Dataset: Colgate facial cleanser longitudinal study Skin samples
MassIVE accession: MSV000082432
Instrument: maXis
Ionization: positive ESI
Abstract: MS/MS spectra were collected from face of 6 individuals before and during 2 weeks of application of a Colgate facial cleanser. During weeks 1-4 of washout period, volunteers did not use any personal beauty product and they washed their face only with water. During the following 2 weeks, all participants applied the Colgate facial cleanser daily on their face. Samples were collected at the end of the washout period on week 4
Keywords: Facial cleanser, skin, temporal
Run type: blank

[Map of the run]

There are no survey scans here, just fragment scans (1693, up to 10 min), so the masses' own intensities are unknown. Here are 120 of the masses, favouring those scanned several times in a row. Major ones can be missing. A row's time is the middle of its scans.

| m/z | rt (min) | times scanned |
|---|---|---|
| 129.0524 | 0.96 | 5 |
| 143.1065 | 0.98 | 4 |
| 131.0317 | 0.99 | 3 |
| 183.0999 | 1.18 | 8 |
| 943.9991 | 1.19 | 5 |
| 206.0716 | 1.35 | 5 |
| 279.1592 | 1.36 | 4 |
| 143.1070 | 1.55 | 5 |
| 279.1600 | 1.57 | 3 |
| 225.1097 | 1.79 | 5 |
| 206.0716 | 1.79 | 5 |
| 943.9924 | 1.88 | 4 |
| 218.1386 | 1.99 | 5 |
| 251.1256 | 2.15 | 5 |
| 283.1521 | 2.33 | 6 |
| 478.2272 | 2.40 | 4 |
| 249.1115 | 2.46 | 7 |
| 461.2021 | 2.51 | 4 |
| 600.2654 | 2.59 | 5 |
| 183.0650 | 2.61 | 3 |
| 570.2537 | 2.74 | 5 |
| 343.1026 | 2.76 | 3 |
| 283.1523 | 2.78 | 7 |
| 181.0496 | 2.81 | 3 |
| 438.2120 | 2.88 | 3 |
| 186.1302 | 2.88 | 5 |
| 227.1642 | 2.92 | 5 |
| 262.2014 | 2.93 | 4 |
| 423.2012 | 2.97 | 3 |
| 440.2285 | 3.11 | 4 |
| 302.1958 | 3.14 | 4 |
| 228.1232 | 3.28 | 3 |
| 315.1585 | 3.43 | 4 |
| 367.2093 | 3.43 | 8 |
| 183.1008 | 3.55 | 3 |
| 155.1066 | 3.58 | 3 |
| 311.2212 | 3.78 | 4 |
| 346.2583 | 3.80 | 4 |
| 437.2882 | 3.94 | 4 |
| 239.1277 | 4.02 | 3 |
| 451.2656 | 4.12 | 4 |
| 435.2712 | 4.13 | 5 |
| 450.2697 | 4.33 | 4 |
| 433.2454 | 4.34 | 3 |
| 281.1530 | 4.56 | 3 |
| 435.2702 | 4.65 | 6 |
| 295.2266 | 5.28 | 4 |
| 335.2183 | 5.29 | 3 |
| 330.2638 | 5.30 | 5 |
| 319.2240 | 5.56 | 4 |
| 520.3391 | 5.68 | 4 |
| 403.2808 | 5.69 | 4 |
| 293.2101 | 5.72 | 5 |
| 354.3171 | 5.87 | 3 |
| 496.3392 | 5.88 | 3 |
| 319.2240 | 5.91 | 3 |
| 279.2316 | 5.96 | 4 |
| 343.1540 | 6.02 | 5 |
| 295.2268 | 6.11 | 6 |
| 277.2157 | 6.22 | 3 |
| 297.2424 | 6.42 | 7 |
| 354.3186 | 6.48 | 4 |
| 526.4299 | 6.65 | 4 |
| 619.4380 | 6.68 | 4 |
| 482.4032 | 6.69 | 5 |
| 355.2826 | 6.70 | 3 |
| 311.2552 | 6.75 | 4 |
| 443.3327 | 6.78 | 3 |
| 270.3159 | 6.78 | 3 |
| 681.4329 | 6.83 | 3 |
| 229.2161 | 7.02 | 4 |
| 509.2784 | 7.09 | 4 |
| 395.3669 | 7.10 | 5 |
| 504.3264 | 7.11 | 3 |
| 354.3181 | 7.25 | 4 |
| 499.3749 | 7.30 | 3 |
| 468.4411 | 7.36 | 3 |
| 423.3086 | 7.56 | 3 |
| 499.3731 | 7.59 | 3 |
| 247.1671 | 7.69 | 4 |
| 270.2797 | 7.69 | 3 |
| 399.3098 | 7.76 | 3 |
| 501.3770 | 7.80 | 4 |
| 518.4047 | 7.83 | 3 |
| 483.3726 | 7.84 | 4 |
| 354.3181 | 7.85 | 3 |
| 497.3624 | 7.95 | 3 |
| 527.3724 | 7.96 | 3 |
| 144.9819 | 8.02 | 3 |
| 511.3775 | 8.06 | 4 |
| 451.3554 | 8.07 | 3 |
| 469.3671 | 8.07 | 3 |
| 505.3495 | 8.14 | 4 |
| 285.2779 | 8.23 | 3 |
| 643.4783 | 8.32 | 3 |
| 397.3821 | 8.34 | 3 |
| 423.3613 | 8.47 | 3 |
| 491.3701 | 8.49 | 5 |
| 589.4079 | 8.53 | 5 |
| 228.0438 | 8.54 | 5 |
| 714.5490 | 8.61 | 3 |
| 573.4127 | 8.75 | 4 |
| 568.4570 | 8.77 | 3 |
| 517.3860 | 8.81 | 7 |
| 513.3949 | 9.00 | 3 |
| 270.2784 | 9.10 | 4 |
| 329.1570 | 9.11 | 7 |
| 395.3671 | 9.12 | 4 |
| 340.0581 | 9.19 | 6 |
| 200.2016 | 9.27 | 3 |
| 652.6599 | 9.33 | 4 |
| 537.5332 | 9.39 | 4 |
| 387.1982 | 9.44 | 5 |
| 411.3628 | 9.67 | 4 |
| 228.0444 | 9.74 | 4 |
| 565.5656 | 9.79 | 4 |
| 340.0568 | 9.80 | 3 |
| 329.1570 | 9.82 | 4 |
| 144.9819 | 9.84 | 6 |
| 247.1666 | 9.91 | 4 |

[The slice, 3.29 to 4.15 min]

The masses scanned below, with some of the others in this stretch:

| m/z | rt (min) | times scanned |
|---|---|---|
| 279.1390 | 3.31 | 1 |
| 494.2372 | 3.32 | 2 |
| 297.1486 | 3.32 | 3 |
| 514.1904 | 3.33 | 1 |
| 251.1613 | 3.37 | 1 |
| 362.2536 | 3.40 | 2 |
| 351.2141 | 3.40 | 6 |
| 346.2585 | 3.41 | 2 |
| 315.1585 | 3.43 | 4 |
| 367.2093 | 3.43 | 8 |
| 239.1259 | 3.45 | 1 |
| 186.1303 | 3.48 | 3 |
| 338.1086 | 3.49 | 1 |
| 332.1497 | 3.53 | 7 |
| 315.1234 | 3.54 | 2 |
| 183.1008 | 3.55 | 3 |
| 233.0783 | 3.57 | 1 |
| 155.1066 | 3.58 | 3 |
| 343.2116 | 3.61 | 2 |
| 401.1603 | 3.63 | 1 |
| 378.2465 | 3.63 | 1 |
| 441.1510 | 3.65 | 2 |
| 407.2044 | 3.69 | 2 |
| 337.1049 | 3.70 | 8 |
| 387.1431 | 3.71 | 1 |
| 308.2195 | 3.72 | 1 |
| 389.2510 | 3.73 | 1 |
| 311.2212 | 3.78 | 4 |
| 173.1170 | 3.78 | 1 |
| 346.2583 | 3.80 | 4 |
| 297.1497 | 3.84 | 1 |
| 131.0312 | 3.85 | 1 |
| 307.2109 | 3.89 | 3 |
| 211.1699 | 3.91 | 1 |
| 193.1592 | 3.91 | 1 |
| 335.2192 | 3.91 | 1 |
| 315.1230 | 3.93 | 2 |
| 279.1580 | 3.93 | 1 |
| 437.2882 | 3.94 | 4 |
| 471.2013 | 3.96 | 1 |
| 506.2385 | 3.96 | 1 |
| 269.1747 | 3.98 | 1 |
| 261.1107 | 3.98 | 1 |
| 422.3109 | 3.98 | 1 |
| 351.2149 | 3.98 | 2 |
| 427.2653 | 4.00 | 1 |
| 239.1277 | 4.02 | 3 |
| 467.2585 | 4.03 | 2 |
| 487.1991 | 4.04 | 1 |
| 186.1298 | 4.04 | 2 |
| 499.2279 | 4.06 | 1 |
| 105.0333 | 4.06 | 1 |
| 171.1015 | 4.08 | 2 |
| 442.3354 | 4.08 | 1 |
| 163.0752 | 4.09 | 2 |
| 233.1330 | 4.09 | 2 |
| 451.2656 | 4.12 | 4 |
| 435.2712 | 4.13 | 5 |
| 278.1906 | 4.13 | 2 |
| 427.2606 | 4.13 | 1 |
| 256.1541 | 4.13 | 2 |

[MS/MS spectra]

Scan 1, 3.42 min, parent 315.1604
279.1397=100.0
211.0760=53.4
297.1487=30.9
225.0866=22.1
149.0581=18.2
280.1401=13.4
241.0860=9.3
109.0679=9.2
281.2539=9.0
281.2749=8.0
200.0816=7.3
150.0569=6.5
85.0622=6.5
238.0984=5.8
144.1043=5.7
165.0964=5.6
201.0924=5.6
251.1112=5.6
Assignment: Ion C19H23O4+, likely [M+H]+ of C19H22O4; structure open. A better scan would help confirm this.
Peak assignments:
297.1487 C19H21O3+
279.1397 C19H19O2+
241.0860 C15H13O3+
211.0760 C14H11O2+

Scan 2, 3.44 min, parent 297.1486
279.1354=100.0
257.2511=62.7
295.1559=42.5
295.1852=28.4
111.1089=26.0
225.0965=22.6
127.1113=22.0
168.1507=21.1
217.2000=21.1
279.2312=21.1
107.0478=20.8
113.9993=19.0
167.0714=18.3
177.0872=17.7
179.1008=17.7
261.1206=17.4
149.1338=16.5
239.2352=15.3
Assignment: Ion formula probably C19H21O3+. Much of the strong signal is not assigned to this ion.

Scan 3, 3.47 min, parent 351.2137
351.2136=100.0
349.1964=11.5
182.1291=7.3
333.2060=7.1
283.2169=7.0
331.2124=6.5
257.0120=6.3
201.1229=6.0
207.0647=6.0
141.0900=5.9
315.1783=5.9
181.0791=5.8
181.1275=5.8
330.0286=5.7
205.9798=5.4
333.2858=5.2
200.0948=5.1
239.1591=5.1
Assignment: Ion formula probably C20H31O5+. A better scan would help confirm this.

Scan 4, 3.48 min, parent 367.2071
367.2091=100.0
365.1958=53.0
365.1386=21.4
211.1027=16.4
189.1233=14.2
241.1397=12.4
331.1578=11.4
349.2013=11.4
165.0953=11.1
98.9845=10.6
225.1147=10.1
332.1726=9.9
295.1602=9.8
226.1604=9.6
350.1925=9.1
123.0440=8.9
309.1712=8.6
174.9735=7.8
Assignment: Ion formula probably C18H32NaO6+. A better scan would help confirm this.

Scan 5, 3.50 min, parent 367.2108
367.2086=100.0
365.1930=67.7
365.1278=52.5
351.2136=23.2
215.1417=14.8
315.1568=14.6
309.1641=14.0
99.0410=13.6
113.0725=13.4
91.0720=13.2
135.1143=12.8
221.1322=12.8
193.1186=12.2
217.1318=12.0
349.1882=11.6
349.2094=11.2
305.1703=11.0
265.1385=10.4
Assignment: Ion formula probably C18H32NaO6+. A better scan would help confirm this.

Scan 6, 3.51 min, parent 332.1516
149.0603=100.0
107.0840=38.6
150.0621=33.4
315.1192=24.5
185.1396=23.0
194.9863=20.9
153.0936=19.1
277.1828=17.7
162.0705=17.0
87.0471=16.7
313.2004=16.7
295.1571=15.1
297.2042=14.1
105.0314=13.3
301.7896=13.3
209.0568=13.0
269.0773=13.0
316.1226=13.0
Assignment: The ion is C18H22NO5+. A better scan would help confirm this. Much of the strong signal is not assigned to this ion.

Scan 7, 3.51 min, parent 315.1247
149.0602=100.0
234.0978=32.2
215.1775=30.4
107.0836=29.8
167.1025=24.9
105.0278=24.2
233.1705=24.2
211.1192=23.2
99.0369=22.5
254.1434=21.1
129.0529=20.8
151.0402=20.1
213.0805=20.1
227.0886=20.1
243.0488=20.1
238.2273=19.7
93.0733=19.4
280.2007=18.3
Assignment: Ion formula probably C18H19O5+. A better scan would help confirm this. Much of the strong signal is not assigned to this ion.

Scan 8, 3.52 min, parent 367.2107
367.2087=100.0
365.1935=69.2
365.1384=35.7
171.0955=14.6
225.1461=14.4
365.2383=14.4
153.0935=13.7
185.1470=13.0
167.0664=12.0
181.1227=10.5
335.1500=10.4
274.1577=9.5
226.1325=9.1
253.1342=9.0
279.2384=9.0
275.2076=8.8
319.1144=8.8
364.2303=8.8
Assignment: Ion formula probably C20H31O6+. A better scan would help confirm this.

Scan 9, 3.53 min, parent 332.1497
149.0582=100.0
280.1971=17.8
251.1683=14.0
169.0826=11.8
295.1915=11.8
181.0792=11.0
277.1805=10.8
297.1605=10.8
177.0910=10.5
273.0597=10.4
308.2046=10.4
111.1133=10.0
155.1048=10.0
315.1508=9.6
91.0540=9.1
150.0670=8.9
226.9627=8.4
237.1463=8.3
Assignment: Ion formula probably C18H22NO5+.

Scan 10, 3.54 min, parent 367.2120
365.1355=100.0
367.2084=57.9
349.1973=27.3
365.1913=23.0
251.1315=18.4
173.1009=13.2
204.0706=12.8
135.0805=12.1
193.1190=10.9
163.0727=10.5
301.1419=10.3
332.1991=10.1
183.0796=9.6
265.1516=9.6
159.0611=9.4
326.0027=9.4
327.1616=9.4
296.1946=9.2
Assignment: Ion formula probably C20H31O6+. A better scan would help confirm this. Much of the strong signal is not assigned to this ion.

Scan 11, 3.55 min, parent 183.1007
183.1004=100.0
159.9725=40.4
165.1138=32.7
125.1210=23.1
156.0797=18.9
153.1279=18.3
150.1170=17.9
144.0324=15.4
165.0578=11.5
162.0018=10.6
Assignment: Ion formula probably C10H15O3+. A better scan would help confirm this. Much of the strong signal is not assigned to this ion.

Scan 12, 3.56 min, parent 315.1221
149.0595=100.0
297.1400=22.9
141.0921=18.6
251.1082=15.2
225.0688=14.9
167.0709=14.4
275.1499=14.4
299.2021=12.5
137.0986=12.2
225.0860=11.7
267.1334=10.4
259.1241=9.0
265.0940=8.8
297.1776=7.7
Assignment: Ion formula probably C18H19O5+.
Peak assignments:
251.1082 C17H15O2+
167.0709 C9H11O3+
149.0595 C9H9O2+
141.0921 C8H13O2+

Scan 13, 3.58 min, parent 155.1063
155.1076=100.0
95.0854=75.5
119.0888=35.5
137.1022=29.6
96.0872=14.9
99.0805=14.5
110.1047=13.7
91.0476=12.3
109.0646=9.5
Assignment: Ion formula probably C9H15O2+. A better scan would help confirm this.

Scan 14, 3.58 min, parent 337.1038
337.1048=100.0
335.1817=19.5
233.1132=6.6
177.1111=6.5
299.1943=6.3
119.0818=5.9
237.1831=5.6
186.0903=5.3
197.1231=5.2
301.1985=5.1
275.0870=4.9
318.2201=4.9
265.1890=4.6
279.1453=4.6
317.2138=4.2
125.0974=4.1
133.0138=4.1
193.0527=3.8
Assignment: Ion formula probably C18H18NaO5+. Another ion of the same compound would help confirm this.

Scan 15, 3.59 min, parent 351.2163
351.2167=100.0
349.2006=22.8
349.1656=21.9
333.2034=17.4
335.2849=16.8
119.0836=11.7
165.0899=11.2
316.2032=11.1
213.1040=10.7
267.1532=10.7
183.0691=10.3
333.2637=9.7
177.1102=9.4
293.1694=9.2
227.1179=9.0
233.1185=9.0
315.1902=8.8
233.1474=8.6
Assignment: Ion C20H31O5+, likely [M+H]+ of C20H30O5; structure open.

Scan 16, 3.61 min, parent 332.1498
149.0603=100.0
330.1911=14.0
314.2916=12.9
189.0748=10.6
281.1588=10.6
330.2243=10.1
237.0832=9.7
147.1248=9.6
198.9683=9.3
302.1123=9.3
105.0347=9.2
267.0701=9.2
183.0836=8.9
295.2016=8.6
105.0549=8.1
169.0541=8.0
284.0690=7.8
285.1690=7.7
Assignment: Ion formula probably C18H22NO5+.
Peak assignments:
189.0748 C8H13O5+
149.0603 C9H9O2+
105.0549 C4H9O3+

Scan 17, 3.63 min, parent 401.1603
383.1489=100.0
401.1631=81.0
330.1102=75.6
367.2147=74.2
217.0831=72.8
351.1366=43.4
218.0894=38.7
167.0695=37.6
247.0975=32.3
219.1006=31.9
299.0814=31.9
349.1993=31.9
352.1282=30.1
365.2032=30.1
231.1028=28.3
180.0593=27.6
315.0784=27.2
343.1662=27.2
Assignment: Neutral losses: H2O to 383.1489. No formula scored well. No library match.

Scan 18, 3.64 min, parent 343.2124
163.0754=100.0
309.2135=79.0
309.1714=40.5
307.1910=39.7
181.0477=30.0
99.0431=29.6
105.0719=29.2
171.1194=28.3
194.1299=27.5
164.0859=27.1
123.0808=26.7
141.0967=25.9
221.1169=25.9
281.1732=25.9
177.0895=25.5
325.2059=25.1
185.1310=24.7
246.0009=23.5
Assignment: Ion formula probably C18H31O6+. The call may need more than this one scan. Much of the strong signal is not assigned to this ion.

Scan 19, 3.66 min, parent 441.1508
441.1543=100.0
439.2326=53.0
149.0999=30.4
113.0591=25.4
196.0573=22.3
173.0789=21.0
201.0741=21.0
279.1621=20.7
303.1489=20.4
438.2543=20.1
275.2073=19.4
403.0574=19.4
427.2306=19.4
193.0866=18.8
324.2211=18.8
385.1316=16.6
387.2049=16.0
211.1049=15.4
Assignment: Ion formula probably C22H26NaO8+. A better scan would help confirm this. Much of the strong signal is not assigned to this ion.

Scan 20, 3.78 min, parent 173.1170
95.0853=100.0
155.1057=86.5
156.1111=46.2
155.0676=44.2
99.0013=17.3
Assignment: Ion C9H17O3+, likely [M+H]+ of C9H16O3; structure open.
Structure candidates for C9H16O3 [M+H]+, most likely first:
Hexacyclonate, O=C(O)CC1(CO)CCCCC1, p=0.34
not listed, p=0.66
Peak assignments:
155.1057 C9H15O2+
95.0853 C7H11+

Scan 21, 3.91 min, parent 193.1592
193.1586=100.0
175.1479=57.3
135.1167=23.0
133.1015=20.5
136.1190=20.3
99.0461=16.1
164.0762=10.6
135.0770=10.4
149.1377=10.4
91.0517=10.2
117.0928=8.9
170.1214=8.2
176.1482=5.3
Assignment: Ion C13H21O+, likely [M+H]+ of C13H20O; structure open.
Structure candidates for C13H20O [M+H]+, most likely first:
Edulan II, CC1CC=C2C(C)(C)CC=CC2(C)O1, p=0.38
2,5,5,8a-tetramethyl-3,8-dihydro-2H-chromene, CC1CC=C2C(C)(C)C=CCC2(C)O1, p=0.06
7-methylidene-4-propyl-6-oxaspiro[4.5]dec-8-ene, C=C1C=CCC2(CCCC2CCC)O1, p=0.05
not listed, p=0.51
Peak assignments:
193.1586 C13H21O+ precursor
175.1479 C13H19+
135.1167 C10H15+
133.1015 C10H13+

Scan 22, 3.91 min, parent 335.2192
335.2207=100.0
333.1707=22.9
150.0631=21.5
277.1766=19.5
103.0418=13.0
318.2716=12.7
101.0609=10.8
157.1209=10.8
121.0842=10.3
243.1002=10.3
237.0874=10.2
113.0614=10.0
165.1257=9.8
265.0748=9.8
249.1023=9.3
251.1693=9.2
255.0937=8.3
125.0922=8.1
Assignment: Ion formula probably C20H31O4+. A better scan would help confirm this.

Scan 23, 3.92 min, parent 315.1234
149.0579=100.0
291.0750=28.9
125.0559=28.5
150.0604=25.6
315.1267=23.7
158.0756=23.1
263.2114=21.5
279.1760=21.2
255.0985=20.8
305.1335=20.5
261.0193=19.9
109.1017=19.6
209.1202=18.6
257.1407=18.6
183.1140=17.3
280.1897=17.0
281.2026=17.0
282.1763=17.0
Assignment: Ion formula probably C18H19O5+. A better scan would help confirm this. Much of the strong signal is not assigned to this ion.

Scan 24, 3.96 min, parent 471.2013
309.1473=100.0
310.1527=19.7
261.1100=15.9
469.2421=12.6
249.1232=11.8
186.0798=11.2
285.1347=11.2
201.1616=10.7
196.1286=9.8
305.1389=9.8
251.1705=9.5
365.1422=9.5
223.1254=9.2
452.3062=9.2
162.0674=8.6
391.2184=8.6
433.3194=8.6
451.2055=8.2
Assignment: Ion formula probably C26H31O8+.
Peak assignments:
309.1473 C20H21O3+
305.1389 C17H21O5+
285.1347 C14H21O6+
261.1100 C15H17O4+

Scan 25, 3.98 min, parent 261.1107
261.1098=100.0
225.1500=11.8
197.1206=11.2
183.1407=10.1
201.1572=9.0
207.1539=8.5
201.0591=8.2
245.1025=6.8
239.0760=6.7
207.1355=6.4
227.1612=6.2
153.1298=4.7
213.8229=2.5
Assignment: Ion formula probably C15H17O4+. A better scan would help confirm this.

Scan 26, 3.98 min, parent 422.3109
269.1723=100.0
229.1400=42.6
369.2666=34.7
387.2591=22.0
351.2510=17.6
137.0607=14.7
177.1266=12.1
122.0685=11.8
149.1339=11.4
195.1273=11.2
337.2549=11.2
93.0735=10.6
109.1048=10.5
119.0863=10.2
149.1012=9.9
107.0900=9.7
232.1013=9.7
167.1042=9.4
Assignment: Fragments with one fitting formula: 137.0607 C8H9O2+, 119.0863 C9H11+. No formula scored well. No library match.

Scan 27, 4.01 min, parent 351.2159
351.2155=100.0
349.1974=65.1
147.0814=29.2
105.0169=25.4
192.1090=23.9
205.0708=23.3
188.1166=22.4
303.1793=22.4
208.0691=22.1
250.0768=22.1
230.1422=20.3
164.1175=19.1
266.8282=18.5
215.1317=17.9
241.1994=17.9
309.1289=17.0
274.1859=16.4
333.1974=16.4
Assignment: Ion formula probably C20H31O5+. Much of the strong signal is not assigned to this ion.

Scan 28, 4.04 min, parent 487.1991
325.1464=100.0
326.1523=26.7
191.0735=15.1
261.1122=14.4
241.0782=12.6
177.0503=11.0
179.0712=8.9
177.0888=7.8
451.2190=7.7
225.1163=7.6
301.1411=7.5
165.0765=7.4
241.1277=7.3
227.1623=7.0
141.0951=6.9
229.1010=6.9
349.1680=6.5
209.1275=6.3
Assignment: Neutral losses: C6H10O5 to 325.1464. No formula scored well. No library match.

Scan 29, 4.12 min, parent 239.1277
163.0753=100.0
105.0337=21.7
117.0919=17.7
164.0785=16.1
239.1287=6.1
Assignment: Ion C13H19O4+, likely [M+H]+ of C13H18O4; structure open. Class: Benzene and substituted derivatives.
Peak assignments:
239.1287 C13H19O4+ precursor
163.0753 C10H11O2+
117.0919 C6H13O2+
105.0337 C7H5O+

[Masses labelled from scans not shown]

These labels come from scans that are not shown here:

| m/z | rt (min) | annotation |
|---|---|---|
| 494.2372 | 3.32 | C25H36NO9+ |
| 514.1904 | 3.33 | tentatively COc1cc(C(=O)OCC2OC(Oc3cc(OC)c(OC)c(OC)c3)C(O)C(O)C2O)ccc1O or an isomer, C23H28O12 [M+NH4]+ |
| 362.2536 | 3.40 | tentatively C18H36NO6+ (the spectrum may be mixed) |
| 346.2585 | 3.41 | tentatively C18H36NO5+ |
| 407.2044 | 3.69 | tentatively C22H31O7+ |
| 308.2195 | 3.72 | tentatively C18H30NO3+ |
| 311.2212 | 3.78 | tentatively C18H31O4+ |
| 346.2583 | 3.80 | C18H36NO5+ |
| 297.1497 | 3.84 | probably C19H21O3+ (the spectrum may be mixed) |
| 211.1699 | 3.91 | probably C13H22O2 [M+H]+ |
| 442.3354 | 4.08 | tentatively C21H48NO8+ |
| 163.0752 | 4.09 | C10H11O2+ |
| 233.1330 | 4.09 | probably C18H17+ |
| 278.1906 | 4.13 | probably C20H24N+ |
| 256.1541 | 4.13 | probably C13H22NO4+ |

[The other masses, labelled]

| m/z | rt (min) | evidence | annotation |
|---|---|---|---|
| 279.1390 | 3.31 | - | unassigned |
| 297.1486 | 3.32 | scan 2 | tentatively C19H21O3+ (the spectrum may be mixed) |
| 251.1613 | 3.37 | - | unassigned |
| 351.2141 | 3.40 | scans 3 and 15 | probably C20H30O5 [M+H]+ |
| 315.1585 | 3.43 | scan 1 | probably C19H22O4 [M+H]+ |
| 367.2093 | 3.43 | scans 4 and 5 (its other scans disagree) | tentatively C18H32NaO6+ |
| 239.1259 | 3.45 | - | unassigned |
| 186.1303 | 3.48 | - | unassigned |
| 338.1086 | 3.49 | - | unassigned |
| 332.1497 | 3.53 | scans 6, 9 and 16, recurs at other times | probably C18H22NO5+ (the spectrum may be mixed) (perhaps background, or a peak's tail) |
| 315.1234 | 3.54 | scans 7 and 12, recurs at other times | tentatively C18H19O5+ (the spectrum may be mixed) (perhaps background, or a peak's tail) |
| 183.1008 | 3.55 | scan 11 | tentatively C10H15O3+ (the spectrum may be mixed) |
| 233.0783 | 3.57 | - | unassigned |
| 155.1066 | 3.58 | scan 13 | tentatively C9H15O2+ |
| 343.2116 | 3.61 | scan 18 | tentatively C18H31O6+ (the spectrum may be mixed) |
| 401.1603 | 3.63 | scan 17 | unassigned |
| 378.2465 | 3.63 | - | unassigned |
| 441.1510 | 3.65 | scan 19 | tentatively C22H26NaO8+ (the spectrum may be mixed) |
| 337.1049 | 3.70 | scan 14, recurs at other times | tentatively C18H18NaO5+ (perhaps background, or a peak's tail) |
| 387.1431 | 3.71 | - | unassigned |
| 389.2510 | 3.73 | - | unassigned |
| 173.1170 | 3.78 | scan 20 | probably C9H16O3 [M+H]+ |
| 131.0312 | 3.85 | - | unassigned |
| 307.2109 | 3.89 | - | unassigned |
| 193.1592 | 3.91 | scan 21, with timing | probably [M+H-H2O]+ of the molecule that gives 211.1699 (C13H22O2) |
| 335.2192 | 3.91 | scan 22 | tentatively C20H31O4+ |
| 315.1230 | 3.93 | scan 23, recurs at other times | tentatively C18H19O5+ (the spectrum may be mixed) (perhaps background, or a peak's tail) |
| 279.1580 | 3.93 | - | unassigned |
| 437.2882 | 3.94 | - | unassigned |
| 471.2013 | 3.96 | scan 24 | tentatively C26H31O8+ |
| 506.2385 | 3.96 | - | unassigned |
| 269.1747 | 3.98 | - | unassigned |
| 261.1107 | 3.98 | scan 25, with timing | tentatively C15H17O4+, though it may just be [M+Na]+ of the molecule that gives 239.1277 (C13H18O4) |
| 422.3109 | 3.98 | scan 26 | unassigned |
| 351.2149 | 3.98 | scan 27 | tentatively C20H31O5+ (the spectrum may be mixed) |
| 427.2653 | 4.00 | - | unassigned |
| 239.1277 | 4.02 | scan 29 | probably C13H18O4 [M+H]+ |
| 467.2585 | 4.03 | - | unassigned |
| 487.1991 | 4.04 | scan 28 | unassigned |
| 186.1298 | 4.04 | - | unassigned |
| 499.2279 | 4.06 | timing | probably [2M+Na]+ of the molecule that gives 239.1277 (C13H18O4) |
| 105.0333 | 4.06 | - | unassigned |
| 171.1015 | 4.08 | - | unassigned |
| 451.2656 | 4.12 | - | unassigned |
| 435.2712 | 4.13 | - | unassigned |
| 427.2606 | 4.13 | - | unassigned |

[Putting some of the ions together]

- At 3.91 min, 2 masses probably come from one molecule, C13H22O2: 211.1699 [M+H]+ and 193.1592 [M+H-H2O]+.
- At 4.02 min, 2 masses probably come from one molecule, C13H18O4: 239.1277 [M+H]+ and 499.2279 [2M+Na]+.